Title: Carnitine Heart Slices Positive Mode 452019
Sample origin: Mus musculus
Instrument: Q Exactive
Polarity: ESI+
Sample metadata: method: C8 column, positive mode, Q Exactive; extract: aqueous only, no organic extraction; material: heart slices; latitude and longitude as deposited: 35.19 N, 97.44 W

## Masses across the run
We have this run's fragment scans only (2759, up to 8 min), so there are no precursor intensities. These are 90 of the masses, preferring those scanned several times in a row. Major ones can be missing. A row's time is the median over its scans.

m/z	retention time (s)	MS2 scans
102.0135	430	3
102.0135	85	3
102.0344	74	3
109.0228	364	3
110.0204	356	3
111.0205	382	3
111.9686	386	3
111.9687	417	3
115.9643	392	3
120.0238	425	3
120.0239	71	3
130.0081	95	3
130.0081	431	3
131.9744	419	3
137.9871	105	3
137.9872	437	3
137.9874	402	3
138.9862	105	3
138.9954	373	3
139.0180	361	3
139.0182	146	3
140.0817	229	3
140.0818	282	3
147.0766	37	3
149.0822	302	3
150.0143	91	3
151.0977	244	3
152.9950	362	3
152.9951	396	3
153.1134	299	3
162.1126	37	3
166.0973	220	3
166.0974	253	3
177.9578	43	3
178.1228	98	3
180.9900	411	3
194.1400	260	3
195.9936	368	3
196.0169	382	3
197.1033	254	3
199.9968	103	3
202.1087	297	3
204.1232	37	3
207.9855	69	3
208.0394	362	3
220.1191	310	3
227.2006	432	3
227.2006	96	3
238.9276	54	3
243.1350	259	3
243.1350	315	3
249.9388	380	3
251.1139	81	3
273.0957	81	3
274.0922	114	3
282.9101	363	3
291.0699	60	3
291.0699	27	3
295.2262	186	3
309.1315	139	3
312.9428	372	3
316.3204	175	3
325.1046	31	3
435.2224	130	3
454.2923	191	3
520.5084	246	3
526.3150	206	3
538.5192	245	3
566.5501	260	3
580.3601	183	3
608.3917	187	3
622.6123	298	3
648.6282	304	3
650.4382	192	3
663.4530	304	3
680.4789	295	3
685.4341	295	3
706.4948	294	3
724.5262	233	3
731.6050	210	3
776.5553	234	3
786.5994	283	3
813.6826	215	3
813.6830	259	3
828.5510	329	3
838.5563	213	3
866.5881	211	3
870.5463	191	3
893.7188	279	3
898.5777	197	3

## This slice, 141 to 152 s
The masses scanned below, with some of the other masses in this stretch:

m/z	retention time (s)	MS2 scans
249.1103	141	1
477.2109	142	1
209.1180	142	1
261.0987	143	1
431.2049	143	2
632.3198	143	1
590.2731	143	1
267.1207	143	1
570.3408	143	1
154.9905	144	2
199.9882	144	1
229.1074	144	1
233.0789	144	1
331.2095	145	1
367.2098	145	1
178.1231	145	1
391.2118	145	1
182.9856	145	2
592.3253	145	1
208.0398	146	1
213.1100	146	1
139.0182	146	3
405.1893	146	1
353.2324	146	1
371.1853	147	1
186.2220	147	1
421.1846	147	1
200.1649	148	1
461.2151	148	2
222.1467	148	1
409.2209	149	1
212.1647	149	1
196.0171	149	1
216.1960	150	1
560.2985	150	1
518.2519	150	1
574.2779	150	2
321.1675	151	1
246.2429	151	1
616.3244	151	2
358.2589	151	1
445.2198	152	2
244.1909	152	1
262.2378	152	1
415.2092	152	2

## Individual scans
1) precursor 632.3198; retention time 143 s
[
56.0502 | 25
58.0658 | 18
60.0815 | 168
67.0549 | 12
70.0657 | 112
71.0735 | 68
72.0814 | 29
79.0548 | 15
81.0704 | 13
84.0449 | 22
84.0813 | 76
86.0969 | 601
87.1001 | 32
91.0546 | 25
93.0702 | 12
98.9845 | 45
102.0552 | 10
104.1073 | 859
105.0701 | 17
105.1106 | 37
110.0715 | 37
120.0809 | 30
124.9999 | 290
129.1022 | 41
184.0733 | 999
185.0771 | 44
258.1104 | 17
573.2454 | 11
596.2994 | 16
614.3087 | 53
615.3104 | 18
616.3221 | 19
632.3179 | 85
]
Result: Low-mass fragments fit 104.1073 C5H14NO+, 86.0969 C5H12N+, 84.0813 C5H10N+, 70.0657 C4H8N+, 60.0815 C3H10N+. No confident formula. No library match.

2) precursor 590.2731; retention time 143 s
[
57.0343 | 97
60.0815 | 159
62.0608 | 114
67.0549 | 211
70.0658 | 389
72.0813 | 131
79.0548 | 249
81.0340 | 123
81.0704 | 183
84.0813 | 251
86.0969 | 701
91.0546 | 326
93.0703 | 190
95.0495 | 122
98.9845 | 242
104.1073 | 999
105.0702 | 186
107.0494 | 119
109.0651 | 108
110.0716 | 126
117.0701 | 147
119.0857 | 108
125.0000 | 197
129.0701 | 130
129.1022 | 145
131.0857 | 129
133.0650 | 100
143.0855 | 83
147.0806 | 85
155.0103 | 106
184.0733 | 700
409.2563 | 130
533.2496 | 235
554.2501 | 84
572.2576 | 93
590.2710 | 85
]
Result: Low-mass fragments fit 143.0855 C11H11+, 131.0857 C10H11+, 129.0701 C10H9+, 119.0857 C9H11+, 117.0701 C9H9+, 110.0716 C5H8N3+, 109.0651 C7H9O+, 107.0494 C7H7O+, 105.0702 C8H9+, 104.1073 C5H14NO+, 95.0495 C6H7O+, 93.0703 C7H9+, 91.0546 C7H7+, 86.0969 C5H12N+, 84.0813 C5H10N+, 81.0704 C6H9+, 81.0340 C5H5O+, 79.0548 C6H7+, 72.0813 C4H10N+, 70.0658 C4H8N+, 67.0549 C5H7+, 62.0608 C2H8NO+, 60.0815 C3H10N+, 57.0343 C3H5O+. No confident formula. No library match.

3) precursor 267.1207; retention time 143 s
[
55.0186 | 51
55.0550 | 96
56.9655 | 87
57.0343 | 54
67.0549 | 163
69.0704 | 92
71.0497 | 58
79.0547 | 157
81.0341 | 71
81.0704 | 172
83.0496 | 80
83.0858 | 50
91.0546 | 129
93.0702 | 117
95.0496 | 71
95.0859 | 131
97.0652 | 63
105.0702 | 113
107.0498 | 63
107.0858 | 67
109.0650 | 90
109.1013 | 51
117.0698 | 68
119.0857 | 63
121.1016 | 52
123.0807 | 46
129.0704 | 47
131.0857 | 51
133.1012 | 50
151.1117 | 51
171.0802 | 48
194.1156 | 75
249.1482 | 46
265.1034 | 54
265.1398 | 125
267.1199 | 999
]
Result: Low-mass fragments fit 131.0857 C10H11+, 129.0704 C10H9+, 123.0807 C8H11O+, 121.1016 C9H13+, 117.0698 C9H9+, 109.1013 C8H13+, 109.0650 C7H9O+, 107.0858 C8H11+, 105.0702 C8H9+, 97.0652 C6H9O+, 95.0859 C7H11+, 95.0496 C6H7O+, 93.0702 C7H9+, 91.0546 C7H7+, 83.0858 C6H11+, 83.0496 C5H7O+, 81.0704 C6H9+, 81.0341 C5H5O+, 79.0547 C6H7+, 71.0497 C4H7O+, 69.0704 C5H9+, 67.0549 C5H7+, 57.0343 C3H5O+, 55.0550 C4H7+, 55.0186 C3H3O+. No confident formula. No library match.

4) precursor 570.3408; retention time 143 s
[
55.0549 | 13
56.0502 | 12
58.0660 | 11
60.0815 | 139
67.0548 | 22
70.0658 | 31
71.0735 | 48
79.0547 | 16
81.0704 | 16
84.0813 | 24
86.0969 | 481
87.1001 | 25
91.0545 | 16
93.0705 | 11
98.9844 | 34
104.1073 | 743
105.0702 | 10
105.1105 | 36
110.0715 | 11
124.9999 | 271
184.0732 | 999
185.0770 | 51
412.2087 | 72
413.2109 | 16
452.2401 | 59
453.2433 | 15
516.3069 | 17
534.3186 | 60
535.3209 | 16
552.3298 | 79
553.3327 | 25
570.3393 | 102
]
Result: Tentatively the lipid LPC 18:1;O3 (C26H52NO10P, [M+H]+). A better scan would help confirm this.
Annotated peaks:
  570.3393 precursor
  552.3298 C26H51NO9P+
  534.3186 C26H49NO8P+
  452.2401 C20H39NO8P+
  184.0732 C5H15NO4P+
  124.9999 C2H6O4P+
  104.1073 C5H14NO+
  86.0969 C5H12N+
  60.0815 C3H10N+

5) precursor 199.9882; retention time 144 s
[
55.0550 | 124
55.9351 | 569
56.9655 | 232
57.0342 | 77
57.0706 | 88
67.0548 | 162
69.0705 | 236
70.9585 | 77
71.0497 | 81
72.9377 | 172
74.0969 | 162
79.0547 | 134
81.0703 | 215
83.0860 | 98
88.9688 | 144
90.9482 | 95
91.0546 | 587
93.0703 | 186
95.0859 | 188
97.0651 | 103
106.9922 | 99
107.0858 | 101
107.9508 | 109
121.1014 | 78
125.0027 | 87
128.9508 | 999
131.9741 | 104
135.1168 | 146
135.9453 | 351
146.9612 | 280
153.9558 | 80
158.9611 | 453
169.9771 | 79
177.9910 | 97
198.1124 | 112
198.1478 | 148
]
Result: Likely iron adduct ion: FeC5H8N2O3+.

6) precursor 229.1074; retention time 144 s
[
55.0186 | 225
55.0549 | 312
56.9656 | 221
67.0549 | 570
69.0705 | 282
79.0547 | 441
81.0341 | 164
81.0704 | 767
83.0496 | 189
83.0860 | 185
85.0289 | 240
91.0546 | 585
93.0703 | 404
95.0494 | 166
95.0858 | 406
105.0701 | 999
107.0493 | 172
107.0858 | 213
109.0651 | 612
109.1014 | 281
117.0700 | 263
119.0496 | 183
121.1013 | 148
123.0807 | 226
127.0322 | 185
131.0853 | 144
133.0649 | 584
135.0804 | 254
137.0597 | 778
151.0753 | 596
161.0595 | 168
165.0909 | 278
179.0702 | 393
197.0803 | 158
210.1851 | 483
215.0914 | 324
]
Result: Losses from the precursor: C6H10O4 to 83.0496, C6H10O5 to 67.0549. Low-mass fragments fit 123.0807 C8H11O+, 121.1013 C9H13+, 109.1014 C8H13+, 109.0651 C7H9O+, 107.0858 C8H11+, 107.0493 C7H7O+, 105.0701 C8H9+, 95.0858 C7H11+, 95.0494 C6H7O+, 93.0703 C7H9+, 91.0546 C7H7+, 85.0289 C4H5O2+, 83.0860 C6H11+, 83.0496 C5H7O+, 81.0704 C6H9+, 81.0341 C5H5O+, 79.0547 C6H7+, 69.0705 C5H9+, 67.0549 C5H7+, 55.0549 C4H7+, 55.0186 C3H3O+. No confident formula. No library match.

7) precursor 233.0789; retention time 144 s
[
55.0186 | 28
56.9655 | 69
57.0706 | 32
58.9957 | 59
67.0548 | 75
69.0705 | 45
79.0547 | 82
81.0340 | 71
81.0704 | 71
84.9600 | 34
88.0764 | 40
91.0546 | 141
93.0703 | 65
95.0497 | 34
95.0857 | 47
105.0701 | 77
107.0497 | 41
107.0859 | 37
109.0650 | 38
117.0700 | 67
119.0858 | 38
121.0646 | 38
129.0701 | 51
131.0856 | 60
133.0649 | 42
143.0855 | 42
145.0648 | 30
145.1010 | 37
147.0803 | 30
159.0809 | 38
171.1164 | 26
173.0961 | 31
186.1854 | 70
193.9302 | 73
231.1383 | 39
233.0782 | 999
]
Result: Ion formula probably C11H14NaO4+. A better scan would help confirm this.
Annotated peaks:
  233.0782 precursor
  159.0809 C11H11O+
  147.0803 C10H11O+
  145.0648 C10H9O+
  133.0649 C9H9O+
  131.0856 C10H11+
  129.0701 C10H9+
  121.0646 C8H9O+
  119.0858 C9H11+
  117.0700 C9H9+
  109.0650 C7H9O+
  107.0859 C8H11+
  107.0497 C7H7O+
  105.0701 C8H9+
  95.0857 C7H11+
  95.0497 C6H7O+
  93.0703 C7H9+
  91.0546 C7H7+
  81.0704 C6H9+
  81.0340 C5H5O+
  79.0547 C6H7+
  69.0705 C5H9+
  67.0548 C5H7+
  57.0706 C4H9+
  55.0186 C3H3O+
Possible structures for C11H14O4 [M+Na]+ (probability):
  0.18 Dimethyl carbate, COC(=O)C1C2C=CC(C2)C1C(=O)OC
  0.82 not listed

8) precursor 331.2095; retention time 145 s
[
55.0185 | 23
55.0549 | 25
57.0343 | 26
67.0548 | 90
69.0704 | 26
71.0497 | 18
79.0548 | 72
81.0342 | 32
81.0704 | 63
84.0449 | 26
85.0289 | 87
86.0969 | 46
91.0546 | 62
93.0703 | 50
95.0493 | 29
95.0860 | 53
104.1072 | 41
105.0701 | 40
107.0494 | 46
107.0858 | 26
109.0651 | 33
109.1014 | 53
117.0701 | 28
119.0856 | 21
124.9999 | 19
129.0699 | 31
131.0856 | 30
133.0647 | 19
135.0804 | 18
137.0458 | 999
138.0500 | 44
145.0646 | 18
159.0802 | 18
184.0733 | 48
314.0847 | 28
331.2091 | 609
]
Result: Ion formula probably C15H32NaO6+. Another ion of the same compound would help confirm this.
Annotated peaks:
  331.2091 precursor
  137.0458 C4H9O5+
  109.1014 C8H13+
  107.0494 C7H7O+
  105.0701 C8H9+
  95.0860 C7H11+
  93.0703 C7H9+
  91.0546 C7H7+
  85.0289 C4H5O2+
  81.0704 C6H9+
  79.0548 C6H7+
  67.0548 C5H7+

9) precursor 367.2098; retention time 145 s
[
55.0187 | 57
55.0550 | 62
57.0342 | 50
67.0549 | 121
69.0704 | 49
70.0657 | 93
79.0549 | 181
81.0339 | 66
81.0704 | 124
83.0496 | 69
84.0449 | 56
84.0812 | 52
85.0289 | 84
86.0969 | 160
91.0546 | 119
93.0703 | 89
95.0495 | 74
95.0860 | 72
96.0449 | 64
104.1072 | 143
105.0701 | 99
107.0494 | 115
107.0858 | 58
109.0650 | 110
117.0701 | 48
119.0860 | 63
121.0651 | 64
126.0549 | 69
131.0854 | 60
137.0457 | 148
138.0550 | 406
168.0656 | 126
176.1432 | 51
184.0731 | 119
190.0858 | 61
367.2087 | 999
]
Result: Low-mass fragments fit 131.0854 C10H11+, 121.0651 C8H9O+, 119.0860 C9H11+, 117.0701 C9H9+, 109.0650 C7H9O+, 107.0858 C8H11+, 107.0494 C7H7O+, 105.0701 C8H9+, 104.1072 C5H14NO+, 96.0449 C5H6NO+, 95.0860 C7H11+, 95.0495 C6H7O+, 93.0703 C7H9+, 91.0546 C7H7+, 86.0969 C5H12N+, 85.0289 C4H5O2+, 84.0812 C5H10N+, 84.0449 C4H6NO+, 83.0496 C5H7O+, 81.0704 C6H9+, 81.0339 C5H5O+, 79.0549 C6H7+, 70.0657 C4H8N+, 69.0704 C5H9+, 67.0549 C5H7+, 57.0342 C3H5O+, 55.0550 C4H7+, 55.0187 C3H3O+. No confident formula. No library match.

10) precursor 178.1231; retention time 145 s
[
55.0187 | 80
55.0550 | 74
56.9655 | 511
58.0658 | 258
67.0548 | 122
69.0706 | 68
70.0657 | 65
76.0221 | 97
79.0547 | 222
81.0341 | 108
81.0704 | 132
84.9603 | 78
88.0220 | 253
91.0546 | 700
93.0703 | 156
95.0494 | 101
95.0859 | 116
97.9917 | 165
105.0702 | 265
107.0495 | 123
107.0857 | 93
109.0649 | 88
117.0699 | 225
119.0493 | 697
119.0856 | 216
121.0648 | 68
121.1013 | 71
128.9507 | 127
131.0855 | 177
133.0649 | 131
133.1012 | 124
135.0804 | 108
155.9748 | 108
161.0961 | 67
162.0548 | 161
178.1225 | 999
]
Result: C11H16NO+; most likely C11H15NO as [M+H]+. No structure assigned. A better scan would help confirm this.
Annotated peaks:
  178.1225 precursor
  161.0961 C11H13O+
  135.0804 C9H11O+
  133.1012 C10H13+
  133.0649 C9H9O+
  131.0855 C10H11+
  121.1013 C9H13+
  121.0648 C8H9O+
  119.0856 C9H11+
  119.0493 C8H7O+
  117.0699 C9H9+
  109.0649 C7H9O+
  107.0857 C8H11+
  107.0495 C7H7O+
  105.0702 C8H9+
  95.0859 C7H11+
  95.0494 C6H7O+
  93.0703 C7H9+
  91.0546 C7H7+
  81.0704 C6H9+
  81.0341 C5H5O+
  79.0547 C6H7+
  70.0657 C4H8N+
  69.0706 C5H9+
  67.0548 C5H7+
  58.0658 C3H8N+
  55.0550 C4H7+
  55.0187 C3H3O+

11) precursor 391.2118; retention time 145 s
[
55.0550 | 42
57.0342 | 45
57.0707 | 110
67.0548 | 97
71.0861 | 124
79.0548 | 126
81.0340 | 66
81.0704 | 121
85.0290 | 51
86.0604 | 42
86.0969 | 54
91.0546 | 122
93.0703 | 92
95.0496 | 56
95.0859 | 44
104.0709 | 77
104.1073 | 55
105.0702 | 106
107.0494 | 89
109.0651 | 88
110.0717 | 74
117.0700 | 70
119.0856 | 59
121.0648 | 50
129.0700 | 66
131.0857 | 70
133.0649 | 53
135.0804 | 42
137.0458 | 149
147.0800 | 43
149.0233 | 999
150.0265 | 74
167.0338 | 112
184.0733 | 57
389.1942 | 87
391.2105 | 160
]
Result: Ion formula probably C22H31O6+.
Annotated peaks:
  391.2105 precursor
  167.0338 C8H7O4+
  149.0233 C8H5O3+
  147.0800 C10H11O+
  137.0458 C4H9O5+
  135.0804 C9H11O+
  133.0649 C9H9O+
  131.0857 C10H11+
  129.0700 C10H9+
  121.0648 C8H9O+
  119.0856 C9H11+
  117.0700 C9H9+
  109.0651 C7H9O+
  107.0494 C7H7O+
  105.0702 C8H9+
  95.0859 C7H11+
  95.0496 C6H7O+
  93.0703 C7H9+
  91.0546 C7H7+
  85.0290 C4H5O2+
  81.0704 C6H9+
  81.0340 C5H5O+
  79.0548 C6H7+
  71.0861 C5H11+
  67.0548 C5H7+
  57.0707 C4H9+
  57.0342 C3H5O+
  55.0550 C4H7+

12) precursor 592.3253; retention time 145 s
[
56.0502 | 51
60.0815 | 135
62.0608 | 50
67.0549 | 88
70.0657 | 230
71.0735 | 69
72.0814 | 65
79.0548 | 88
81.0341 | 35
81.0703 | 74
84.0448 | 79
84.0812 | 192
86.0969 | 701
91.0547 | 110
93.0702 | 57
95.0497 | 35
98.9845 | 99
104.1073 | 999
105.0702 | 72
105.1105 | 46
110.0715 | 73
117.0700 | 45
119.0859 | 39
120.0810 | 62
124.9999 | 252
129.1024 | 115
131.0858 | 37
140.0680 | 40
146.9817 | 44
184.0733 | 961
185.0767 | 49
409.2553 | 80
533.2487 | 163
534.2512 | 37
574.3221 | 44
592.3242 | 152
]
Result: [M+H]+ of C28H50NO10P; a weak lead is 2-(prostaglandin H2)-glycero-3-phosphocholine, CCCCCC(O)C=CC1C2CC(OO2)C1CC=CCCCC(=O)OC(CO)COP(=O)([O-])OCC[N+](C)(C)C or something close to it. Class: Fatty Acyls.
Annotated peaks:
  592.3242 precursor
  184.0733 C5H15NO4P+
  124.9999 C2H6O4P+
  120.0810 C8H10N+
  117.0700 C9H9+
  105.0702 C8H9+
  104.1073 C5H14NO+
  98.9845 H4O4P+
  93.0702 C7H9+
  91.0547 C7H7+
  86.0969 C5H12N+
  84.0812 C5H10N+
  84.0448 C4H6NO+
  81.0703 C6H9+
  79.0548 C6H7+
  72.0814 C4H10N+
  70.0657 C4H8N+
  67.0549 C5H7+
  62.0608 C2H8NO+
  60.0815 C3H10N+
  56.0502 C3H6N+
Possible structures for C28H50NO10P [M+H]+ (probability):
  0.16 2-(prostaglandin H2)-glycero-3-phosphocholine, CCCCCC(O)C=CC1C2CC(OO2)C1CC=CCCCC(=O)OC(CO)COP(=O)([O-])OCC[N+](C)(C)C
  0.12 2-(prostaglandin E2)-glycero-3-phosphocholine, CCCCCC(O)C=CC1C(O)CC(=O)C1CC=CCCCC(=O)OC(CO)COP(=O)([O-])OCC[N+](C)(C)C
  0.72 not listed

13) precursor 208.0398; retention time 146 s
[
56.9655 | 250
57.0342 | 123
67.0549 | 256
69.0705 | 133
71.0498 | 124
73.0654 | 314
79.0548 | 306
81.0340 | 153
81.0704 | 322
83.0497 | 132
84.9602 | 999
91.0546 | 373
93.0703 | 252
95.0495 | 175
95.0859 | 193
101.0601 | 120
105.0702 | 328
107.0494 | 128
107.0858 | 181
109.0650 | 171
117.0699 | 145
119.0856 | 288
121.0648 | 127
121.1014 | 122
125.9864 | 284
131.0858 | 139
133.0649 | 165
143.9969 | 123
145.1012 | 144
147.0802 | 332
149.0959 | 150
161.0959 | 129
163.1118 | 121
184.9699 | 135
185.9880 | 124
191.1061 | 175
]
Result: Low-mass fragments fit 73.0654 C4H9O+, 71.0498 C4H7O+, 57.0342 C3H5O+. No confident formula. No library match.

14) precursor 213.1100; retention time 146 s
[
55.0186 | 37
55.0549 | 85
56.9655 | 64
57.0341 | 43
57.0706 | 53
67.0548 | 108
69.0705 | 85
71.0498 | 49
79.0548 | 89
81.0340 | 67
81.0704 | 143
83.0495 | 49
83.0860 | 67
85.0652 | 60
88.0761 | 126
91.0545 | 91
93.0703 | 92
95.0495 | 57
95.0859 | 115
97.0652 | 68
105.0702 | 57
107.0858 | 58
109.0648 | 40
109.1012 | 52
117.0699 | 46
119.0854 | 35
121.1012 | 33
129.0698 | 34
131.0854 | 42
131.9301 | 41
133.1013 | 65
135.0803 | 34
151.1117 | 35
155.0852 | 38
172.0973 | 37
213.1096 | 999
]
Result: Low-mass fragments fit 172.0973 C8H14NO3+, 88.0761 C4H10NO+, 85.0652 C5H9O+, 83.0860 C6H11+, 71.0498 C4H7O+, 69.0705 C5H9+, 57.0706 C4H9+, 57.0341 C3H5O+, 55.0549 C4H7+. No confident formula. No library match.

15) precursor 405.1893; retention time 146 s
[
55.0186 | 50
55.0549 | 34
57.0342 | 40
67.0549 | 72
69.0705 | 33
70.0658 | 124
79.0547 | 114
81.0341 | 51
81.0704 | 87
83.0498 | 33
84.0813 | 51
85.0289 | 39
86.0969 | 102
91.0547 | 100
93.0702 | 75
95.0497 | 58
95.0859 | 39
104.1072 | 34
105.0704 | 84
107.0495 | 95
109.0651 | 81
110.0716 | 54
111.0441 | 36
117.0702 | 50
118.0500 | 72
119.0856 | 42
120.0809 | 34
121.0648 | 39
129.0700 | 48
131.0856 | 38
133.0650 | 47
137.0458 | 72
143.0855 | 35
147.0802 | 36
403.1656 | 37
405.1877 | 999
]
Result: Low-mass fragments fit 143.0855 C11H11+, 131.0856 C10H11+, 129.0700 C10H9+, 120.0809 C8H10N+, 119.0856 C9H11+, 118.0500 C4H8NO3+, 117.0702 C9H9+, 110.0716 C5H8N3+, 109.0651 C7H9O+, 107.0495 C7H7O+, 105.0704 C8H9+, 104.1072 C5H14NO+, 95.0859 C7H11+, 95.0497 C6H7O+, 93.0702 C7H9+, 91.0547 C7H7+, 86.0969 C5H12N+, 85.0289 C4H5O2+, 84.0813 C5H10N+, 83.0498 C5H7O+, 81.0704 C6H9+, 81.0341 C5H5O+, 79.0547 C6H7+, 70.0658 C4H8N+, 69.0705 C5H9+, 67.0549 C5H7+, 57.0342 C3H5O+, 55.0549 C4H7+, 55.0186 C3H3O+. No confident formula. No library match.

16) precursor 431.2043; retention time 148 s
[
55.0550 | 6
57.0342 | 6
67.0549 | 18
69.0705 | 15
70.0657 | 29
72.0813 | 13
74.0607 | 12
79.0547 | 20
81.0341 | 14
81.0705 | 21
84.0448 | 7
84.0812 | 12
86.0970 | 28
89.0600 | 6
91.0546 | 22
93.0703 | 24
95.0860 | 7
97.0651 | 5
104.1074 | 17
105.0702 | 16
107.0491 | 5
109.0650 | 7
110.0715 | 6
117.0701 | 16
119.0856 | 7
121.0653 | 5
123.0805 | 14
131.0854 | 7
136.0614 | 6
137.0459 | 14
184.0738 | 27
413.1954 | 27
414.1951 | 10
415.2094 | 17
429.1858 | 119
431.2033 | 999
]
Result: Losses from the precursor: H2O to 413.1954. Low-mass fragments fit 131.0854 C10H11+, 119.0856 C9H11+, 117.0701 C9H9+, 109.0650 C7H9O+, 105.0702 C8H9+, 104.1074 C5H14NO+, 95.0860 C7H11+, 93.0703 C7H9+, 91.0546 C7H7+, 86.0970 C5H12N+, 84.0812 C5H10N+, 84.0448 C4H6NO+, 81.0705 C6H9+, 81.0341 C5H5O+, 79.0547 C6H7+, 74.0607 C3H8NO+, 72.0813 C4H10N+, 70.0657 C4H8N+, 69.0705 C5H9+, 67.0549 C5H7+, 55.0550 C4H7+. No confident formula. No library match.

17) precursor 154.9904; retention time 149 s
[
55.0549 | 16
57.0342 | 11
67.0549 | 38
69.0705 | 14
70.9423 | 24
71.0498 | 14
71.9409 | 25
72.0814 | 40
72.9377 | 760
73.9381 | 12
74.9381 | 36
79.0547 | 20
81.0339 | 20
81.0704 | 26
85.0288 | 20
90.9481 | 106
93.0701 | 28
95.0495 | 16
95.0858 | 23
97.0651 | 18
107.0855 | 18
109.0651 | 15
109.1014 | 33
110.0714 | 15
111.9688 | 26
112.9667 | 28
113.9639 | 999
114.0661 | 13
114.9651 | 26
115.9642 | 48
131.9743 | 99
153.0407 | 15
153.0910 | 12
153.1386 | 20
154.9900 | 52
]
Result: Likely iron adduct ion: FeC4H7N2O+.

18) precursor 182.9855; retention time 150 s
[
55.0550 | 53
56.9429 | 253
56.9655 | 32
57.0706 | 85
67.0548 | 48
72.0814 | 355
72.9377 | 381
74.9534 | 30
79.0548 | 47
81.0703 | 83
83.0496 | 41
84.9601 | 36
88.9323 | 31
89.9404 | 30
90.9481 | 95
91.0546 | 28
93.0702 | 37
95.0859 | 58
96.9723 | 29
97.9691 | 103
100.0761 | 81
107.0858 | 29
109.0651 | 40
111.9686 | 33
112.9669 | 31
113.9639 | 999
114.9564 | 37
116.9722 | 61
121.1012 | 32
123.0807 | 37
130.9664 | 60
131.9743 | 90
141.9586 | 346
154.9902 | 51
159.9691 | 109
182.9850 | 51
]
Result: Likely inorganic or metal-containing ion.

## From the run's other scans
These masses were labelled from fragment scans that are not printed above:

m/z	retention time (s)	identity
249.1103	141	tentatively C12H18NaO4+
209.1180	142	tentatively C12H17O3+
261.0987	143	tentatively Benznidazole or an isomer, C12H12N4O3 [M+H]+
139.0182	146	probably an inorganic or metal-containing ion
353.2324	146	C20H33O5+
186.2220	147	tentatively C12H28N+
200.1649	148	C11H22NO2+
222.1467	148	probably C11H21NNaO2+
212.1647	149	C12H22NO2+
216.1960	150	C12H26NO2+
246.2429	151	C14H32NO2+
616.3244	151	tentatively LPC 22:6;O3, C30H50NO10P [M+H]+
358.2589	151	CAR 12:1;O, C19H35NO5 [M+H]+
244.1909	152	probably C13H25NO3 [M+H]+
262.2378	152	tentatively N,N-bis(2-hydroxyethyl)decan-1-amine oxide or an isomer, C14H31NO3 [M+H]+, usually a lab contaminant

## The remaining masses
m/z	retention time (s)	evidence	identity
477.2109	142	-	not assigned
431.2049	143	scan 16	not assigned
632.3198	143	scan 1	not assigned
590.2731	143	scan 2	not assigned
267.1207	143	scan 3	not assigned
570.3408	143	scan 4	tentatively LPC 18:1;O3, C26H52NO10P [M+H]+
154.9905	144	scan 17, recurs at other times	probably an iron adduct ion (perhaps background, or a peak's tail)
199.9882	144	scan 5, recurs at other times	probably an iron adduct ion (perhaps background, or a peak's tail)
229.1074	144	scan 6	not assigned
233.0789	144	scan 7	tentatively C11H14NaO4+
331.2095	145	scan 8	tentatively C15H32NaO6+
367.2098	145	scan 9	not assigned
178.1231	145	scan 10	probably C11H15NO [M+H]+
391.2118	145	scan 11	tentatively C22H31O6+
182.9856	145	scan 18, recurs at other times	probably an inorganic or metal-containing ion (perhaps background, or a peak's tail)
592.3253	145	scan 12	tentatively 2-(prostaglandin H2)-glycero-3-phosphocholine or an isomer, C28H50NO10P [M+H]+
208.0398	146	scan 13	not assigned
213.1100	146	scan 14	not assigned
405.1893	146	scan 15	not assigned
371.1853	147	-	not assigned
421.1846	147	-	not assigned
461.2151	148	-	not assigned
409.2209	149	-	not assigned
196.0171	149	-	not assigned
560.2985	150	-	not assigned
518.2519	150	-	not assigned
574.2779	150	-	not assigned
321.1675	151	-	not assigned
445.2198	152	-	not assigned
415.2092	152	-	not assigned